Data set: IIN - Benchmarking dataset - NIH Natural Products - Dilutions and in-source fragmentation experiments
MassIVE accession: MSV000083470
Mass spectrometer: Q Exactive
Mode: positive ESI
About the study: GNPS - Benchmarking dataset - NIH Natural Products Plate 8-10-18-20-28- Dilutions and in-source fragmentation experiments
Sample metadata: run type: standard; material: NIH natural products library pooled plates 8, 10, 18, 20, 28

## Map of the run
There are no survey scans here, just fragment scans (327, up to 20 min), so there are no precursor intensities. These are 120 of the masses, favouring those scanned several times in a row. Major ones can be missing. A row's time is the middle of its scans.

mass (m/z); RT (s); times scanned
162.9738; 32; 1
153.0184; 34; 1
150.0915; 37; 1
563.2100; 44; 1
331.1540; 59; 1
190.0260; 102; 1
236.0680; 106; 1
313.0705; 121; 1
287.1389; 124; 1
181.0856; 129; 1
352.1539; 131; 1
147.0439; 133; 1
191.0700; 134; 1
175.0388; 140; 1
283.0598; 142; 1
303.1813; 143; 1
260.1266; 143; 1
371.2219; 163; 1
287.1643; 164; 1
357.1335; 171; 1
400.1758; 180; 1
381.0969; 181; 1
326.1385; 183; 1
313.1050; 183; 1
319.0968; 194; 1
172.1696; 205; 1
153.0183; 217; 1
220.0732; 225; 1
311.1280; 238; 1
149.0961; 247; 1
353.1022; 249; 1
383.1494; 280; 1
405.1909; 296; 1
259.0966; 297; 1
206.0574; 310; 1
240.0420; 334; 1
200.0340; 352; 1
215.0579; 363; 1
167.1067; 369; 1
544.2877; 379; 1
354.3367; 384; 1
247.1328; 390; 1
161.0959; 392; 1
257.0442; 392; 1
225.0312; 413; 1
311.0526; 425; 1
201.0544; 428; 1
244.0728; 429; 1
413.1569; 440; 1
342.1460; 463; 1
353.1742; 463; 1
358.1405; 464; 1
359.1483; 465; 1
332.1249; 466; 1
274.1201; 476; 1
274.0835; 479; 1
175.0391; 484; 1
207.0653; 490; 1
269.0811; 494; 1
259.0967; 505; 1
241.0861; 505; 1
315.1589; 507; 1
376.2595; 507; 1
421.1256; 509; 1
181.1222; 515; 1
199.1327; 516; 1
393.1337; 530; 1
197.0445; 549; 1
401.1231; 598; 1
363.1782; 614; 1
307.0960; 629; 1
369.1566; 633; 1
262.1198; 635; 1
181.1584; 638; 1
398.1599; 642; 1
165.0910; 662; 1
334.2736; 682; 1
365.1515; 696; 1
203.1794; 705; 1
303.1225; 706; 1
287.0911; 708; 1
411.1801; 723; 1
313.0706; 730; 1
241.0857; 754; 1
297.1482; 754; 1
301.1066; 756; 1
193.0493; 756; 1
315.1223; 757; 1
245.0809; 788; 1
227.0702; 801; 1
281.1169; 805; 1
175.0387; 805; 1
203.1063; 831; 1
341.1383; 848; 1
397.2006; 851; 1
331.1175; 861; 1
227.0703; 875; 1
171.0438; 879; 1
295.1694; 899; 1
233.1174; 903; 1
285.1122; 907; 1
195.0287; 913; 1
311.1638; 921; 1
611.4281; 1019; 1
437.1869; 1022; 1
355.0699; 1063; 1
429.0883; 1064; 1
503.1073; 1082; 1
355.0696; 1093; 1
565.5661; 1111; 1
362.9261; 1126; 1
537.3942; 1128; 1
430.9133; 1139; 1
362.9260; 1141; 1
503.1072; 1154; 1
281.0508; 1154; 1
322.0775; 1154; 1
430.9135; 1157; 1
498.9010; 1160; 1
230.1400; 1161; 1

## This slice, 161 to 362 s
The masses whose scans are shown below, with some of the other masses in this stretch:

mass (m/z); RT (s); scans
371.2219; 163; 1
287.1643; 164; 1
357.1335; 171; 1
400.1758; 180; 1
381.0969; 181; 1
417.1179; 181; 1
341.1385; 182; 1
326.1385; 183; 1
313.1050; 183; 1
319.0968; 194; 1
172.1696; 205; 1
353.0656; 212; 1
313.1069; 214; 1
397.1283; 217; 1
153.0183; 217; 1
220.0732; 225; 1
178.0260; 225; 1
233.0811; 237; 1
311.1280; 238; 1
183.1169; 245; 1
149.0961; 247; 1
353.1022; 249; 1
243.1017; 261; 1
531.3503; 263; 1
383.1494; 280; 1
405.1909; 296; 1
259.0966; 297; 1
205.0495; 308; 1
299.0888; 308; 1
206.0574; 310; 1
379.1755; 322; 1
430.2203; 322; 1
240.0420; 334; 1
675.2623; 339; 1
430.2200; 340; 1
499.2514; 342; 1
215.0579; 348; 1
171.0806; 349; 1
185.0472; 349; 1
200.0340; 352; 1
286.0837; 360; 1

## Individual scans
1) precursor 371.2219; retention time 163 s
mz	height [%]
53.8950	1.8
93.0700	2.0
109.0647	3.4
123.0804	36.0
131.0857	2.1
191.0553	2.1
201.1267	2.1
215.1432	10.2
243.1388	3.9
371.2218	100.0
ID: Composition C23H31O4+; not identified further.
Annotated peaks: m/z 93.0700 C7H9+; m/z 109.0647 C7H9O+; m/z 123.0804 C8H11O+; m/z 131.0857 C10H11+; m/z 201.1267 C14H17O+; m/z 215.1432 C15H19O+; m/z 243.1388 C16H19O2+; m/z 371.2218 precursor

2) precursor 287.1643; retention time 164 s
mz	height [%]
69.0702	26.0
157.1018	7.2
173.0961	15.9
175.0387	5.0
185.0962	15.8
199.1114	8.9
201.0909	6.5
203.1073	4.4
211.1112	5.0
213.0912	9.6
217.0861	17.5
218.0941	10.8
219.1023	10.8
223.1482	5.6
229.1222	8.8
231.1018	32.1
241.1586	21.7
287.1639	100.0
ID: Composition C18H23O3+; not identified further.
Annotated peaks: m/z 69.0702 C5H9+; m/z 157.1018 C12H13+; m/z 173.0961 C12H13O+; m/z 175.0387 C10H7O3+; m/z 185.0962 C13H13O+; m/z 199.1114 C14H15O+ (loss of C4H8O2); m/z 201.0909 C13H13O2+ (loss of C5H10O); m/z 203.1073 C13H15O2+ (loss of C5H8O); m/z 211.1112 C15H15O+ (loss of C3H8O2); m/z 213.0912 C14H13O2+ (loss of C4H10O); m/z 217.0861 C13H13O3+ (loss of C5H10); m/z 218.0941 C13H14O3+•; m/z 219.1023 C13H15O3+ (loss of C5H8); m/z 223.1482 C17H19+ (loss of CH2O2 + H2O); m/z 229.1222 C15H17O2+ (loss of C3H6O); m/z 231.1018 C14H15O3+ (loss of C4H8); m/z 241.1586 C17H21O+ (loss of CH2O2); m/z 287.1639 precursor

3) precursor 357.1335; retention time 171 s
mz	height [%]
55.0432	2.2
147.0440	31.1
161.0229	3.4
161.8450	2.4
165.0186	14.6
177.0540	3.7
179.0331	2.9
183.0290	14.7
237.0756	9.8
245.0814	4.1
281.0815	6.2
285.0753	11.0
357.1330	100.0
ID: C20H20O6, [M+H]+: CC(C)(O)C1Oc2cc3c(cc2C1O)C(=O)CC(c1ccc(O)cc1)O3 or an isomer (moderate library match).
Annotated peaks: m/z 147.0440 C9H7O2+; m/z 161.0229 C9H5O3+; m/z 165.0186 C8H5O4+; m/z 177.0540 C10H9O3+; m/z 179.0331 C9H7O4+; m/z 183.0290 C8H7O5+; m/z 237.0756 C12H13O5+; m/z 245.0814 C14H13O4+; m/z 281.0815 C17H13O4+ (loss of C3H8O2); m/z 285.0753 C16H13O5+ (loss of C4H8O); m/z 357.1330 precursor

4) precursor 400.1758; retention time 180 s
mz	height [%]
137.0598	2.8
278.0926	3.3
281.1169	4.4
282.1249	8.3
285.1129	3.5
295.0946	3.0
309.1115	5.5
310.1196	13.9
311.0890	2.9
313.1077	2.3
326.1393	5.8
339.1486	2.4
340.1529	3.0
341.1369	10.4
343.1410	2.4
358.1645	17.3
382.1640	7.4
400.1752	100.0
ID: Level 3: C22H25NO6 | [M+H]+ | Colchicine or isomer | COc1cc2c(c(OC)c1OC)-c1ccc(OC)c(=O)cc1C(NC(C)=O)CC2.
Annotated peaks: m/z 278.0926 C18H14O3+•; m/z 281.1169 C18H17O3+; m/z 282.1249 C18H18O3+•; m/z 285.1129 C17H17O4+; m/z 309.1115 C19H17O4+ (loss of C3H9NO2); m/z 310.1196 C19H18O4+•; m/z 313.1077 C18H17O5+ (loss of C4H9NO); m/z 326.1393 C19H20NO4+ (loss of C3H6O2); m/z 340.1529 C20H22NO4+ (loss of C2H4O2); m/z 341.1369 C20H21O5+ (loss of C2H5NO); m/z 358.1645 C20H24NO5+ (loss of C2H2O); m/z 382.1640 C22H24NO5+ (loss of H2O); m/z 400.1752 precursor

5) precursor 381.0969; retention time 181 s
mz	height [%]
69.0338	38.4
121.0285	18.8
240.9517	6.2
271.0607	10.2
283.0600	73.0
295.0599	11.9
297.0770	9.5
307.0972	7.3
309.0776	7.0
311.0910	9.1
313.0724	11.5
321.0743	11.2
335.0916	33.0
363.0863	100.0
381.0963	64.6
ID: Composition C21H17O7+; not identified further.
Annotated peaks: m/z 69.0338 C4H5O+; m/z 121.0285 C7H5O2+; m/z 271.0607 C15H11O5+; m/z 283.0600 C16H11O5+ (loss of C5H6O2); m/z 295.0599 C17H11O5+ (loss of C4H6O2); m/z 307.0972 C19H15O4+ (loss of C2H2O3); m/z 311.0910 C18H15O5+ (loss of C3H2O2); m/z 321.0743 C19H13O5+ (loss of C2H4O2); m/z 335.0916 C20H15O5+ (loss of CH2O2); m/z 363.0863 C21H15O6+ (loss of H2O); m/z 381.0963 precursor

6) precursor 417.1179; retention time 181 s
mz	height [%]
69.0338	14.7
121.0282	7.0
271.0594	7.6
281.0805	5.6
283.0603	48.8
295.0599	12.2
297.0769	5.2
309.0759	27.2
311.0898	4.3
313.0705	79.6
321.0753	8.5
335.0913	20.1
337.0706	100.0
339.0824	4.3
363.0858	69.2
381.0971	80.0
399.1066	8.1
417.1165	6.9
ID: [M+H]+ of C21H20O9; a weak lead is CC1OC(c2c(O)cc(O)c3c(=O)cc(-c4ccc(O)cc4)oc23)C(O)C(O)C1O or something close to it. Class: Flavonoids.
Annotated peaks: m/z 69.0338 C4H5O+; m/z 121.0282 C7H5O2+; m/z 271.0594 C15H11O5+; m/z 281.0805 C17H13O4+; m/z 283.0603 C16H11O5+; m/z 295.0599 C17H11O5+; m/z 309.0759 C18H13O5+; m/z 313.0705 C17H13O6+; m/z 321.0753 C19H13O5+; m/z 335.0913 C20H15O5+; m/z 337.0706 C19H13O6+; m/z 363.0858 C21H15O6+ (loss of 3 H2O); m/z 381.0971 C21H17O7+ (loss of 2 H2O); m/z 399.1066 C21H19O8+ (loss of H2O); m/z 417.1165 precursor
Chance of each structure for C21H20O9 [M+H]+: CC1OC(c2c(O)cc(O)c3c(=O)cc(-c4ccc(O)cc4)oc23)C(O)C(O)C1O 0.28; other 0.72

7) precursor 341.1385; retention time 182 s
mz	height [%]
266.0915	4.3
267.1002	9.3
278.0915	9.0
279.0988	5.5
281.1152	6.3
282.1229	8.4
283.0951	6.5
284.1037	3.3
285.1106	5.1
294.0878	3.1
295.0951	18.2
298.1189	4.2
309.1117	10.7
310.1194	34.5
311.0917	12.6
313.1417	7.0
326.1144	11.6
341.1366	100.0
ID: Composition C20H21O5+; not identified further.
Annotated peaks: m/z 295.0951 C18H15O4+ (loss of C2H6O); m/z 298.1189 C18H18O4+•; m/z 309.1117 C19H17O4+ (loss of CH4O); m/z 310.1194 C19H18O4+•; m/z 311.0917 C18H15O5+ (loss of C2H6); m/z 326.1144 C19H18O5+•; m/z 341.1366 precursor

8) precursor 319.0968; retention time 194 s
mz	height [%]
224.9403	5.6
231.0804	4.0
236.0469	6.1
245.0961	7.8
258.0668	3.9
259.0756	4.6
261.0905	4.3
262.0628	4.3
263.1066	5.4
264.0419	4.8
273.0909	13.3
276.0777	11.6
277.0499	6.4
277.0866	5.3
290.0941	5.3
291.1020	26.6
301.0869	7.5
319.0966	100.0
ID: Composition C20H15O4+; not identified further.
Annotated peaks: m/z 231.0804 C17H11O+ (loss of C3H4O3); m/z 236.0469 C15H8O3+•; m/z 245.0961 C18H13O+ (loss of C2H2O3); m/z 258.0668 C18H10O2+•; m/z 259.0756 C18H11O2+ (loss of C2H4O2); m/z 261.0905 C18H13O2+ (loss of C2H2O2); m/z 262.0628 C17H10O3+•; m/z 263.1066 C18H15O2+ (loss of C2O2); m/z 273.0909 C19H13O2+ (loss of CH2O2); m/z 276.0777 C18H12O3+•; m/z 277.0499 C17H9O4+ (loss of C3H6); m/z 277.0866 C18H13O3+ (loss of C2H2O); m/z 290.0941 C19H14O3+•; m/z 291.1020 C19H15O3+ (loss of CO); m/z 301.0869 C20H13O3+ (loss of H2O); m/z 319.0966 precursor

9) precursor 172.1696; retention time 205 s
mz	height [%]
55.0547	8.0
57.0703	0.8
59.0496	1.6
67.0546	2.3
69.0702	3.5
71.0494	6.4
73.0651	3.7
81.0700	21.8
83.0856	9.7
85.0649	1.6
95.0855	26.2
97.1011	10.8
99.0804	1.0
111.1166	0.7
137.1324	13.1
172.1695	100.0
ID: Composition C10H22NO+; not identified further.
Annotated peaks: m/z 55.0547 C4H7+; m/z 59.0496 C3H7O+; m/z 67.0546 C5H7+; m/z 69.0702 C5H9+; m/z 71.0494 C4H7O+; m/z 73.0651 C4H9O+ (loss of C6H13N); m/z 81.0700 C6H9+; m/z 83.0856 C6H11+ (loss of C4H11NO); m/z 85.0649 C5H9O+ (loss of C5H13N); m/z 95.0855 C7H11+; m/z 97.1011 C7H13+ (loss of C3H9NO); m/z 137.1324 C10H17+ (loss of H2O + NH3); m/z 172.1695 precursor

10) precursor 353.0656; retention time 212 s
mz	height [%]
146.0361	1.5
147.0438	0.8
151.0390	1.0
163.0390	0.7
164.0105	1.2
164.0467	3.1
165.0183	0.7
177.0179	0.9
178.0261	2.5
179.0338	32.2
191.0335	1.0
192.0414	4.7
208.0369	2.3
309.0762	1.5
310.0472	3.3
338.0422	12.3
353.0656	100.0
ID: [M+H]+ of Daphnoretin (C19H12O7); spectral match. COc1cc2cc(Oc3ccc4ccc(=O)oc4c3)c(=O)oc2cc1O.
Annotated peaks: m/z 177.0179 C9H5O4+; m/z 179.0338 C9H7O4+; m/z 191.0335 C10H7O4+ (*c1cc2cc(OC)c(O)cc2oc1=O); m/z 192.0414 C10H8O4+•; m/z 309.0762 C18H13O5+ (loss of CO2); m/z 310.0472 C17H10O6+•; m/z 338.0422 C18H10O7+•; m/z 353.0656 precursor

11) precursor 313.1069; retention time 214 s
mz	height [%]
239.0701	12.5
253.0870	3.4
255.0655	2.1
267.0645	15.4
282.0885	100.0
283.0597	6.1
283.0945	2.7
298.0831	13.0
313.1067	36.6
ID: Composition C18H17O5+; not identified further.
Annotated peaks: m/z 239.0701 C15H11O3+ (loss of C3H6O2); m/z 267.0645 C16H11O4+ (loss of C2H6O); m/z 282.0885 C17H14O4+•; m/z 283.0597 C16H11O5+ (loss of C2H6); m/z 298.0831 C17H14O5+•; m/z 313.1067 precursor

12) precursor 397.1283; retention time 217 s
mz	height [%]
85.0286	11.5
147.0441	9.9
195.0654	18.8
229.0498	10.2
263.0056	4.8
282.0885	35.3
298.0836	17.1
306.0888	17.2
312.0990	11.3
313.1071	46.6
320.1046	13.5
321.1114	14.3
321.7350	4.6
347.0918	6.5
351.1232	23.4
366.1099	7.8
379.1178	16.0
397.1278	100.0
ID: Neutral formula C22H22O8 ([M+H-H2O]+); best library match Podophyllotoxin, SMILES COc1cc(C2c3cc4c(cc3C(O)C3COC(=O)C23)OCO4)cc(OC)c1OC.
Annotated peaks: m/z 85.0286 C4H5O2+; m/z 195.0654 C10H11O4+; m/z 229.0498 C13H9O4+; m/z 282.0885 C17H14O4+•; m/z 298.0836 C17H14O5+•; m/z 306.0888 C19H14O4+•; m/z 312.0990 C18H16O5+•; m/z 313.1071 C18H17O5+ (loss of C4H4O2); m/z 320.1046 C20H16O4+•; m/z 321.1114 C20H17O4+ (loss of C2H4O3); m/z 351.1232 C21H19O5+ (loss of CH2O2); m/z 366.1099 C21H18O6+•; m/z 379.1178 C22H19O6+ (loss of H2O); m/z 397.1278 precursor

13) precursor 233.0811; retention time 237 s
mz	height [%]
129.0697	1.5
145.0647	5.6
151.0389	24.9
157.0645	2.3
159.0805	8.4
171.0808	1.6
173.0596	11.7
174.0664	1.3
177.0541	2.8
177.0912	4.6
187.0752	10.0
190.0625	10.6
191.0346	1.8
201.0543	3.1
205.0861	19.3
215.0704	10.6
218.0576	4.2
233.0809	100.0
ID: Composition C13H13O4+; not identified further.
Annotated peaks: m/z 129.0697 C10H9+; m/z 145.0647 C10H9O+ (loss of C3H4O3); m/z 151.0389 C8H7O3+ (loss of C5H6O); m/z 157.0645 C11H9O+ (loss of C2H4O3); m/z 159.0805 C11H11O+ (loss of C2H2O3); m/z 171.0808 C12H11O+ (loss of CH2O3); m/z 173.0596 C11H9O2+ (loss of C2H4O2); m/z 177.0541 C10H9O3+ (loss of C3H4O); m/z 177.0912 C11H13O2+ (loss of C2O2); m/z 187.0752 C12H11O2+ (loss of CH2O2); m/z 190.0625 C11H10O3+•; m/z 191.0346 C10H7O4+ (loss of C3H6); m/z 201.0543 C12H9O3+ (loss of CH4O); m/z 205.0861 C12H13O3+ (loss of CO); m/z 215.0704 C13H11O3+ (loss of H2O); m/z 218.0576 C12H10O4+•; m/z 233.0809 precursor

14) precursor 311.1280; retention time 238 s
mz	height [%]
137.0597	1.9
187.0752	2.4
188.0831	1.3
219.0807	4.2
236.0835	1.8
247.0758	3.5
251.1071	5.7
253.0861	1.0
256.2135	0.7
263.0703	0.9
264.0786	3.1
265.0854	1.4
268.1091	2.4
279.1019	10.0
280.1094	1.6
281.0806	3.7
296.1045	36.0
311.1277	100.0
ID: Composition C19H19O4+; not identified further.
Annotated peaks: m/z 137.0597 C8H9O2+; m/z 187.0752 C12H11O2+; m/z 219.0807 C16H11O+ (loss of C3H8O3); m/z 247.0758 C17H11O2+; m/z 251.1071 C17H15O2+ (loss of C2H4O2); m/z 279.1019 C18H15O3+ (loss of CH4O); m/z 281.0806 C17H13O4+ (loss of C2H6); m/z 296.1045 C18H16O4+•; m/z 311.1277 precursor

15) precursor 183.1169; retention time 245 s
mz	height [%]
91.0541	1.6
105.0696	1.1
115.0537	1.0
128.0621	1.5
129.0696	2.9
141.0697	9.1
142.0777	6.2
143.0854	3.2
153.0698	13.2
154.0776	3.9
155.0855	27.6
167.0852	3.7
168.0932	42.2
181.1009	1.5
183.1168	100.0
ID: Composition C14H15+; not identified further.
Annotated peaks: m/z 129.0696 C10H9+ (loss of C4H6); m/z 141.0697 C11H9+ (loss of C3H6); m/z 142.0777 C11H10+•; m/z 143.0854 C11H11+ (loss of C3H4); m/z 153.0698 C12H9+ (loss of C2H6); m/z 155.0855 C12H11+ (loss of C2H4); m/z 167.0852 C13H11+ (loss of CH4); m/z 168.0932 C13H12+•; m/z 183.1168 precursor

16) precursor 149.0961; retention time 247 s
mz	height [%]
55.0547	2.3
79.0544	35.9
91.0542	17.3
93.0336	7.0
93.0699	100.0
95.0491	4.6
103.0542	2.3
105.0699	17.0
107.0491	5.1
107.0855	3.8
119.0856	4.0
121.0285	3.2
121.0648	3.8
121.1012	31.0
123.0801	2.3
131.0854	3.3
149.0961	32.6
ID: Composition C10H13O+; not identified further.
Annotated peaks: m/z 79.0544 C6H7+ (loss of C4H6O); m/z 91.0542 C7H7+ (loss of C3H6O); m/z 93.0336 C6H5O+ (loss of C4H8); m/z 93.0699 C7H9+ (loss of C3H4O); m/z 95.0491 C6H7O+ (loss of C4H6); m/z 105.0699 C8H9+ (loss of C2H4O); m/z 107.0491 C7H7O+ (loss of C3H6); m/z 121.1012 C9H13+ (loss of CO); m/z 149.0961 precursor

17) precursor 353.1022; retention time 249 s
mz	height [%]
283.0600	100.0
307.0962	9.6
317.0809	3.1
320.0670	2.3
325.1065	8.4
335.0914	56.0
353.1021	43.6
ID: Composition C20H17O6+; not identified further.
Annotated peaks: m/z 283.0600 C16H11O5+ (loss of C4H6O); m/z 307.0962 C19H15O4+ (loss of CH2O2); m/z 325.1065 C19H17O5+ (loss of CO); m/z 335.0914 C20H15O5+ (loss of H2O); m/z 353.1021 precursor

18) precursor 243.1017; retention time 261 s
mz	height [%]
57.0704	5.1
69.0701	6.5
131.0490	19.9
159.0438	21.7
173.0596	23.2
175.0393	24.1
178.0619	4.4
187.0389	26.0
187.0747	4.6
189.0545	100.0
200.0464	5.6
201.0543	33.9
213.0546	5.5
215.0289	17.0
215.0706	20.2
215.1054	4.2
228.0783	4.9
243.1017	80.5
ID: Composition C15H15O3+; not identified further. Class: Coumarins and derivatives.
Annotated peaks: m/z 57.0704 C4H9+; m/z 69.0701 C5H9+; m/z 131.0490 C9H7O+; m/z 159.0438 C10H7O2+ (loss of C5H8O); m/z 173.0596 C11H9O2+ (loss of C4H6O); m/z 175.0393 C10H7O3+ (loss of C5H8); m/z 187.0389 C11H7O3+ (loss of C4H8); m/z 187.0747 C12H11O2+ (loss of C3H4O); m/z 189.0545 C11H9O3+ (loss of C4H6); m/z 201.0543 C12H9O3+ (loss of C3H6); m/z 213.0546 C13H9O3+ (loss of C2H6); m/z 215.0706 C13H11O3+ (loss of C2H4); m/z 243.1017 precursor

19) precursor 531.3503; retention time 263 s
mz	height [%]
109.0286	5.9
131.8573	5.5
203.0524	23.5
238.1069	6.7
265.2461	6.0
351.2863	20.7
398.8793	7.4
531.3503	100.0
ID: Mass differences fit C6H12O6 to 351.2863. By mass alone: 109.0286 C6H5O2+.

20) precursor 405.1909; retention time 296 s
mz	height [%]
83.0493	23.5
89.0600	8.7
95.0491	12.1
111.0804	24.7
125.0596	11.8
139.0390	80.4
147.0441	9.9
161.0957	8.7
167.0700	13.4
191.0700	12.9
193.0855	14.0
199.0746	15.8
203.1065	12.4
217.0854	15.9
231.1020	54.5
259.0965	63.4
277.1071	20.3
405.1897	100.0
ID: Likely formula C22H28O7 ([M+H]+, ion C22H29O7+).
Annotated peaks: m/z 83.0493 C5H7O+; m/z 89.0600 C4H9O2+; m/z 95.0491 C6H7O+; m/z 111.0804 C7H11O+; m/z 125.0596 C7H9O2+; m/z 139.0390 C7H7O3+; m/z 147.0441 C9H7O2+; m/z 161.0957 C11H13O+; m/z 167.0700 C9H11O3+; m/z 191.0700 C11H11O3+; m/z 193.0855 C11H13O3+; m/z 199.0746 C13H11O2+; m/z 203.1065 C13H15O2+; m/z 217.0854 C13H13O3+; m/z 231.1020 C14H15O3+; m/z 259.0965 C15H15O4+; m/z 277.1071 C15H17O5+; m/z 405.1897 precursor

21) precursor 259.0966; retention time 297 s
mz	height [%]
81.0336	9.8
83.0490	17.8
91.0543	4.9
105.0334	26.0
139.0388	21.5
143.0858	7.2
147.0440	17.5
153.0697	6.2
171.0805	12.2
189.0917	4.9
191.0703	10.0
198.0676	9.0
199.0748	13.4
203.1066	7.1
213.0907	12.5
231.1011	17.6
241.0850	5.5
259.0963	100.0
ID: Composition C15H15O4+; not identified further.
Annotated peaks: m/z 81.0336 C5H5O+; m/z 83.0490 C5H7O+; m/z 91.0543 C7H7+; m/z 105.0334 C7H5O+; m/z 139.0388 C7H7O3+; m/z 143.0858 C11H11+; m/z 147.0440 C9H7O2+; m/z 153.0697 C12H9+; m/z 171.0805 C12H11O+ (loss of C3H4O3); m/z 189.0917 C12H13O2+ (loss of C3H2O2); m/z 191.0703 C11H11O3+ (loss of C4H4O); m/z 198.0676 C13H10O2+•; m/z 199.0748 C13H11O2+ (loss of C2H4O2); m/z 203.1066 C13H15O2+ (loss of C2O2); m/z 213.0907 C14H13O2+ (loss of CH2O2); m/z 231.1011 C14H15O3+ (loss of CO); m/z 241.0850 C15H13O3+ (loss of H2O); m/z 259.0963 precursor

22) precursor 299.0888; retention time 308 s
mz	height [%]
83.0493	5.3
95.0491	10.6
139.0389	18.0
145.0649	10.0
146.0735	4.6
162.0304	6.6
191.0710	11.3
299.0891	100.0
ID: Ion formula probably C15H16NaO5+.
Annotated peaks: m/z 83.0493 C5H7O+; m/z 95.0491 C6H7O+; m/z 139.0389 C7H7O3+; m/z 145.0649 C10H9O+; m/z 146.0735 C10H10O+•; m/z 162.0304 C9H6O3+•; m/z 191.0710 C11H11O3+; m/z 299.0891 precursor

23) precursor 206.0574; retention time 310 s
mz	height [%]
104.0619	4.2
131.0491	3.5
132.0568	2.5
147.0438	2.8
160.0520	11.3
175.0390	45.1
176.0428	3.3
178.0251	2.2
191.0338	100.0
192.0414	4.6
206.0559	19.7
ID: Likely metal adduct ion.

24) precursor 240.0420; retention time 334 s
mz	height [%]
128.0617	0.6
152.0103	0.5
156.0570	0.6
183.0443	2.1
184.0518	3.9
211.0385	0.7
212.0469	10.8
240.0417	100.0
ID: Mass differences fit CO to 212.0469. Formula candidates: C11H11ClNO3+, score 0.32.

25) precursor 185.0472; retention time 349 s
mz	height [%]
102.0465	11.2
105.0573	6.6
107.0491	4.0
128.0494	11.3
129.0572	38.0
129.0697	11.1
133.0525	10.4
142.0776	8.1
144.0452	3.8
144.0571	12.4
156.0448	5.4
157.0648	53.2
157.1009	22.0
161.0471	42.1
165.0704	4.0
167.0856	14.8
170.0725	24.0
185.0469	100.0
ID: By mass alone: 128.0494 C9H6N+, 107.0491 C7H7O+.

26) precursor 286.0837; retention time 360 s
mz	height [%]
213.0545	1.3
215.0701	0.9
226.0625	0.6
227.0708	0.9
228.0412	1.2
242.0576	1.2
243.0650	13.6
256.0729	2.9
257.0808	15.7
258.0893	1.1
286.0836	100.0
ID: Mass differences fit CH2O to 256.0729. Formula candidates: C12H17NO5P+, score 0.67; C17H13NNaO2+, score 0.10. Top candidate: [M+H]+ of C12H16NO5P. Assuming C12H17NO5P+: assigned product ions: 258.0893 C11H17NO4P+, 256.0729 C11H15NO4P+, 242.0576 C10H13NO4P+, 228.0412 C9H11NO4P+.

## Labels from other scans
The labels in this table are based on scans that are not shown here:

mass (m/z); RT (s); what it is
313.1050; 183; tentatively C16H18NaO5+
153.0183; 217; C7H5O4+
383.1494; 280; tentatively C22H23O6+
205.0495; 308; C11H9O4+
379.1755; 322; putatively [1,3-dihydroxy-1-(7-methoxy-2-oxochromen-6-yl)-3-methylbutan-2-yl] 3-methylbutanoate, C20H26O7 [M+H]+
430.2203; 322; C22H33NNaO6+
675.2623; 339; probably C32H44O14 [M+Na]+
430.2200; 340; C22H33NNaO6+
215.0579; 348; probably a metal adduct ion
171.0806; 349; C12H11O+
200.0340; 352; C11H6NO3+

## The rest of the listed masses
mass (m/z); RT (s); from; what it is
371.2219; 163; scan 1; C23H31O4+
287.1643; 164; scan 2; C18H23O3+
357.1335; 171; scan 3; tentatively CC(C)(O)C1Oc2cc3c(cc2C1O)C(=O)CC(c1ccc(O)cc1)O3 or an isomer, C20H20O6 [M+H]+
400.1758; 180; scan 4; tentatively Colchicine or an isomer, C22H25NO6 [M+H]+
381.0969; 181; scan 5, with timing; probably [M+H-2H2O]+ of the molecule that gives 417.1179 (C21H20O9)
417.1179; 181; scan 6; tentatively CC1OC(c2c(O)cc(O)c3c(=O)cc(-c4ccc(O)cc4)oc23)C(O)C(O)C1O or an isomer, C21H20O9 [M+H]+
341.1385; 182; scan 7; C20H21O5+
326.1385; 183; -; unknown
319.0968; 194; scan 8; C20H15O4+
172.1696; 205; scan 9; C10H22NO+
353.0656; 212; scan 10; putatively Daphnoretin, C19H12O7 [M+H]+
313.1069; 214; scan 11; C18H17O5+
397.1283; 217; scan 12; putatively Podophyllotoxin, C22H22O8 [M+H-H2O]+
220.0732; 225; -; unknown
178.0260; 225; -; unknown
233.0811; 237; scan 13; C13H13O4+
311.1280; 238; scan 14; C19H19O4+
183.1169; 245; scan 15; C14H15+
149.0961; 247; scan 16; C10H13O+
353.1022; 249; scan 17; C20H17O6+
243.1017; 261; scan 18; C15H15O3+
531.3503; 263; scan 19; unknown
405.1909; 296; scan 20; probably C22H28O7 [M+H]+
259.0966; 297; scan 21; C15H15O4+
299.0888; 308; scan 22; tentatively C15H16NaO5+
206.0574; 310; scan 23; probably a metal adduct ion
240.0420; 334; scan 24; unknown
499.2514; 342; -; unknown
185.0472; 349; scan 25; unknown
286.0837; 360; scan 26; unknown

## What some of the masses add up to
- At 181 s, 2 masses probably come from one molecule, tentatively CC1OC(c2c(O)cc(O)c3c(=O)cc(-c4ccc(O)cc4)oc23)C(O)C(O)C1O or an isomer (C21H20O9): 417.1179 [M+H]+ and 381.0969 [M+H-2H2O]+.